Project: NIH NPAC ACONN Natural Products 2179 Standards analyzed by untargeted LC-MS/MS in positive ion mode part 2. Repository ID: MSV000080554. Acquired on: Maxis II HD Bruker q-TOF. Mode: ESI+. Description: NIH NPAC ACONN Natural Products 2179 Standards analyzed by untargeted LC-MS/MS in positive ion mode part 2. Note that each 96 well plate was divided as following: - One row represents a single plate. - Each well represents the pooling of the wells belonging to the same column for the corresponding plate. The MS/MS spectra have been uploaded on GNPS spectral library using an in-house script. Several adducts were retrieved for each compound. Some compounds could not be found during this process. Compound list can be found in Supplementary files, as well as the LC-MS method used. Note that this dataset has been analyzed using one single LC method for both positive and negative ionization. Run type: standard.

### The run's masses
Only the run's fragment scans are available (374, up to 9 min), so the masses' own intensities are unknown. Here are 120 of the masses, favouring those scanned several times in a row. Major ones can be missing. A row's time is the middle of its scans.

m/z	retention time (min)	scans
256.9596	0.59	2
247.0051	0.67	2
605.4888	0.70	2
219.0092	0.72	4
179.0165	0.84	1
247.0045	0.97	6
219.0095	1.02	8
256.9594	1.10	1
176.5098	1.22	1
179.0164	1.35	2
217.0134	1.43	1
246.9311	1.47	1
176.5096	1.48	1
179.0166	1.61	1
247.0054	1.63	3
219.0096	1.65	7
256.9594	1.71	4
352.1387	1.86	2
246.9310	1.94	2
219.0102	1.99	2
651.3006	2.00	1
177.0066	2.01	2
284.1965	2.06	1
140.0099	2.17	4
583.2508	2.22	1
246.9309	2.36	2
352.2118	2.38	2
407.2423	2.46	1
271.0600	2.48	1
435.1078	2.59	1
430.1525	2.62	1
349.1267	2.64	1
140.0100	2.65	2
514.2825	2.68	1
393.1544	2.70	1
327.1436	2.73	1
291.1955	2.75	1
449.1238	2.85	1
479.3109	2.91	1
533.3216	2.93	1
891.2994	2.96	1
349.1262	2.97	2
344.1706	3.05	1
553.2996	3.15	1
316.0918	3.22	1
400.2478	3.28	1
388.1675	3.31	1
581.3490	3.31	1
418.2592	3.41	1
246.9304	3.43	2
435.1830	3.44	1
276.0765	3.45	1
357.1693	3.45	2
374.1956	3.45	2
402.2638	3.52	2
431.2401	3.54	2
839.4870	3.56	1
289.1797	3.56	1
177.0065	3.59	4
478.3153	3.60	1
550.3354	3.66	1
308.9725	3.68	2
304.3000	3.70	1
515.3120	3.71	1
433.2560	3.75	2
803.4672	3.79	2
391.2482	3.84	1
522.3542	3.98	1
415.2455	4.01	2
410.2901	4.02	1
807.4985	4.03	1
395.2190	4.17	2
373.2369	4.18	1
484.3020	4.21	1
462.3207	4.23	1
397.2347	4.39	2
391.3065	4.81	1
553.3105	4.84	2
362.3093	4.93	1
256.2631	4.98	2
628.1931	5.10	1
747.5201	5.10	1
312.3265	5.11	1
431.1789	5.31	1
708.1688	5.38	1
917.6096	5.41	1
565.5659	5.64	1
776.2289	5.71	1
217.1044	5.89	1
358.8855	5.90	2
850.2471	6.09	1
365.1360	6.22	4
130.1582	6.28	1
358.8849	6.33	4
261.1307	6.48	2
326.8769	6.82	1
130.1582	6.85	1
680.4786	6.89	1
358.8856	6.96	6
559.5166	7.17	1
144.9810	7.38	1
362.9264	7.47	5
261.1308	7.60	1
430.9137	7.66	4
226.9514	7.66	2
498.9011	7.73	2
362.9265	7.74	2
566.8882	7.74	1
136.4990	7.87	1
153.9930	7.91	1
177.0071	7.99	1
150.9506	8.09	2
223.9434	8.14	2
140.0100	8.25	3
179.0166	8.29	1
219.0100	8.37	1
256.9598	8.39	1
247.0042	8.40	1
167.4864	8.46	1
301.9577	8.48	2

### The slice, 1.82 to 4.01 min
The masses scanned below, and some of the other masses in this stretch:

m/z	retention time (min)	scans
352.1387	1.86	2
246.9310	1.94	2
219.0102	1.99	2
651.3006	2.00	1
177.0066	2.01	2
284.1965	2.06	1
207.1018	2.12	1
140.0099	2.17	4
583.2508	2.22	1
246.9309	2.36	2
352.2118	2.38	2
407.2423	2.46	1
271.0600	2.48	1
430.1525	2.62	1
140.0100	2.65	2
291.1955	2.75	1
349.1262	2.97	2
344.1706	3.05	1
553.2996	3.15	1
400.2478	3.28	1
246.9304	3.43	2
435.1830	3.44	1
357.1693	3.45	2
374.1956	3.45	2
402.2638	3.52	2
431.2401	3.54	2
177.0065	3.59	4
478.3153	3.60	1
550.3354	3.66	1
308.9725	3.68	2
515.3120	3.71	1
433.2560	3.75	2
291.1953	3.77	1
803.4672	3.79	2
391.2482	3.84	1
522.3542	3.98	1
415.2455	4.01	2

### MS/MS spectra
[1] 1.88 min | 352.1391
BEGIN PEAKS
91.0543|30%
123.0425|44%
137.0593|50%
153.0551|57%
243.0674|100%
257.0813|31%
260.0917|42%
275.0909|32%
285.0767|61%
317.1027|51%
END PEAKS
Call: Composition C17H22NO7+; not identified further.

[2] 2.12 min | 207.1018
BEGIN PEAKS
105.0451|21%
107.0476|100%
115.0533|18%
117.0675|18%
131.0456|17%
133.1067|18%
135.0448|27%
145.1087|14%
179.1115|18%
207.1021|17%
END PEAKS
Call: Composition C12H15O3+; not identified further.

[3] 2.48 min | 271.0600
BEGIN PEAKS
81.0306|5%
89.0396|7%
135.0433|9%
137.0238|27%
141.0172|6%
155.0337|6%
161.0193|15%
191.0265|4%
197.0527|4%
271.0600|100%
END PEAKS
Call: Composition C15H11O5+; not identified further.

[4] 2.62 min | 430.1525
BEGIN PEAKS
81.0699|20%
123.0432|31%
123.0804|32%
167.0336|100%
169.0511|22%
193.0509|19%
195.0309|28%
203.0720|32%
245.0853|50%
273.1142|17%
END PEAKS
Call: Likely formula C19H24O8S ([M+NH4]+, ion C19H28NO8S+). Class: Macrolides and analogues.

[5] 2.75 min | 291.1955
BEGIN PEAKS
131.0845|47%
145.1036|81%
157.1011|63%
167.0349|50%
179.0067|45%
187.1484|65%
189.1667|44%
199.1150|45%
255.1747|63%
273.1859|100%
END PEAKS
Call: Composition C18H27O3+; not identified further.

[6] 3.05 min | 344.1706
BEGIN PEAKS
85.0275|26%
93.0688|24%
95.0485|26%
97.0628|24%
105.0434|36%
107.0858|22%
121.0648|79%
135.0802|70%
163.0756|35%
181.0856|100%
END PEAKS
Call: Composition C16H26NO7+; not identified further. Class: Carboxylic acids and derivatives.

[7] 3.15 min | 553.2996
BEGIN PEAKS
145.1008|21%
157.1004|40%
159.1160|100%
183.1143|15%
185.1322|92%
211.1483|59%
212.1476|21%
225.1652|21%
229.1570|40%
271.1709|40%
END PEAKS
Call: Composition C29H45O10+; not identified further.

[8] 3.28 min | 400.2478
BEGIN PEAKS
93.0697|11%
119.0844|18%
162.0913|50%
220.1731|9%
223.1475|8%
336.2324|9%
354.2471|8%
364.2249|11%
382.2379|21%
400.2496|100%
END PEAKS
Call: Composition C24H34NO4+; not identified further. Class: Isoindoles and derivatives.
Possible structures (probability):
Aspochalasin T, CC1=CC2C=C(C)C(C)C3C(CC(C)C)NC(=O)C23C(=O)CC(O)C(=O)C(O)CC1 as [M+H-H2O]+ 43%
Aspochalasin B, CC1=CC2C=C(C)C(C)C3C(CC(C)C)NC(=O)C23C(=O)C=CC(=O)C(O)CC1 as [M+H]+ 9%
none of these 48%

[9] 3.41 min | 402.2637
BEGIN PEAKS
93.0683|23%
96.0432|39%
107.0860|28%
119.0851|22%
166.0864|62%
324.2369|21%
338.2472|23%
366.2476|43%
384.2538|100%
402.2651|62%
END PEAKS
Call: Composition C24H36NO4+; not identified further.
Possible structures for C24H35NO4 [M+H]+ (probability):
Aspochalasin D, CC1=CC2C=C(C)C(C)C3C(CC(C)C)N=C(O)C23C(=O)C=CC(O)C(O)CC1 15%
Aspochalasin M, CC1=CC2C=C(C)C(C)C3C(CC(C)C)NC(=O)C23C(=O)CCC(O)C(=O)CC1 8%
Aspochalasin P, CC1=CC2C=C(C)C(C)C3C(CC(C)C)NC(=O)C23C(=O)CCC(=O)C(O)CC1 8%
Aspergillin PZ, CC1=CC2C3C(CC(=O)C24C(=O)NC(CC(C)C)C4C1C)C1OC3(C)CCC1O 6%
Aspochalasin S, CC1=CC2C=C(C)C(C)C3C(CC(C)C)NC(=O)C23C(=O)CC(O)C(=O)CCC1 5%
none of these 58%

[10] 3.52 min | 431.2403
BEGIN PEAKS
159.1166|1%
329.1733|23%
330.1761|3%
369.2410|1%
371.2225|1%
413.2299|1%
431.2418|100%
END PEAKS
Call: [M+Na]+ of C23H36O6: Mevinic acid, CCC(C)C(=O)OC1CCC=C2C=CC(C)C(CCC(O)CC(O)CC(=O)O)C21, or an isomer much like it.
Possible structures for C23H36O6 [M+Na]+ (probability):
Mevinic acid, CCC(C)C(=O)OC1CCC=C2C=CC(C)C(CCC(O)CC(O)CC(=O)O)C21 14%
none of these 86%

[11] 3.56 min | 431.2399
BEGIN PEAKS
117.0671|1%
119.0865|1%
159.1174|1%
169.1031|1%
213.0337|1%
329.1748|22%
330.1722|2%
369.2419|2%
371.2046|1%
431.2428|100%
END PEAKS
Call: [M+Na]+ of C23H36O6: Mevinic acid, CCC(C)C(=O)OC1CCC=C2C=CC(C)C(CCC(O)CC(O)CC(=O)O)C21, or an isomer much like it.
Possible structures for C23H36O6 [M+Na]+ (probability):
Mevinic acid, CCC(C)C(=O)OC1CCC=C2C=CC(C)C(CCC(O)CC(O)CC(=O)O)C21 14%
none of these 86%

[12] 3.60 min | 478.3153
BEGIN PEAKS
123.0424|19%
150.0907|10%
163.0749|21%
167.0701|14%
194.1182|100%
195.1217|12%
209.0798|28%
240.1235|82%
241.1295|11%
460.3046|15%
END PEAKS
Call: Likely formula C27H43NO6 ([M+H]+, ion C27H44NO6+). Class: Macrolide lactams.
Possible structures for C27H43NO6 [M+H]+ (probability):
CCCC(O)CC1CCC(C)CCCCC(=O)N(C)C(Cc2ccc(OCCO)cc2)C(=O)O1 49%
none of these 51%

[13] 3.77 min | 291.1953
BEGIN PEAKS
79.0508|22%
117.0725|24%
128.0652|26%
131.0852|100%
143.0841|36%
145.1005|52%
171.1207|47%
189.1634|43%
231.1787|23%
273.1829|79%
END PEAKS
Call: Composition C18H27O3+; not identified further.

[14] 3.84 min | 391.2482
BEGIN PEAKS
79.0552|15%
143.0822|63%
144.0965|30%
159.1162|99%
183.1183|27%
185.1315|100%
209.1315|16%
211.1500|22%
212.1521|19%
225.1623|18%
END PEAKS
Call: [M+H]+ of C23H34O5: Mevastatin, CCC(C)C(=O)OC1CCC=C2C=CC(C)C(CCC3CC(O)CC(=O)O3)C21, or an isomer much like it.
Possible structures (probability):
Mevastatin, CCC(C)C(=O)OC1CCC=C2C=CC(C)C(CCC3CC(O)CC(=O)O3)C21 as [M+H]+ 47%
CCC(C)C(=O)OC1CC(C)C=C2C=CC(C)C(CC3CC(O)CC(=O)O3)C21 as [M+H]+ 10%
CCC(C)C(=O)OC1CC(C)C=C2C=CCC(CCC3CC(O)CC(=O)O3)C21 as [M+H]+ 7%
Mevinic acid, CCC(C)C(=O)OC1CCC=C2C=CC(C)C(CCC(O)CC(O)CC(=O)O)C21 as [M+H-H2O]+ 6%
CCC(C)C(=O)OC1CC(O)C=C2C=CC(C)C(CCC3CCCC(=O)O3)C21 as [M+H]+ (in silico) 3%
none of these 27%

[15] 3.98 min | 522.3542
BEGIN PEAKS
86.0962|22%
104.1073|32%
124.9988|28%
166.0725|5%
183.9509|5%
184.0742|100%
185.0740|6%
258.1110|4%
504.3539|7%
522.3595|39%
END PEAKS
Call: Composition C26H53NO7P+; not identified further. Class: Glycerophospholipids.

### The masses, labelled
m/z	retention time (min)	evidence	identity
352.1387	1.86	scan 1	C17H22NO7+
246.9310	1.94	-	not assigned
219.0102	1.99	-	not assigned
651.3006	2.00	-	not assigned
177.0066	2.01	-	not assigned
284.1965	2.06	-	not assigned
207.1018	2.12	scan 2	C12H15O3+
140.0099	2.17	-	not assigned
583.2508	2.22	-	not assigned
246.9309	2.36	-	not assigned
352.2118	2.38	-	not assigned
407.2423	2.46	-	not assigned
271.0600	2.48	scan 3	C15H11O5+
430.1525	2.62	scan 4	probably C19H24O8S [M+NH4]+
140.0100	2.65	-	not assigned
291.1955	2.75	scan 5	C18H27O3+
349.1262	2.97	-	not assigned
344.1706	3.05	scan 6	C16H26NO7+
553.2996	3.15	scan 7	C29H45O10+
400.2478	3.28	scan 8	C24H34NO4+
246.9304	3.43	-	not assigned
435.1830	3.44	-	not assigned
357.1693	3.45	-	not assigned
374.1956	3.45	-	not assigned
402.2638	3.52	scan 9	C24H36NO4+
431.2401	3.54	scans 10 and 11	Mevinic acid or an isomer, C23H36O6 [M+Na]+
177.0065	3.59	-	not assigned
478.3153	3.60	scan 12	probably C27H43NO6 [M+H]+
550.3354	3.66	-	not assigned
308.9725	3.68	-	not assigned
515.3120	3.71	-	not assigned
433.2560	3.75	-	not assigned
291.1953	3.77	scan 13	C18H27O3+
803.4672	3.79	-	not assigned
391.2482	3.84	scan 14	Mevastatin or an isomer, C23H34O5 [M+H]+
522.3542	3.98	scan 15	C26H53NO7P+
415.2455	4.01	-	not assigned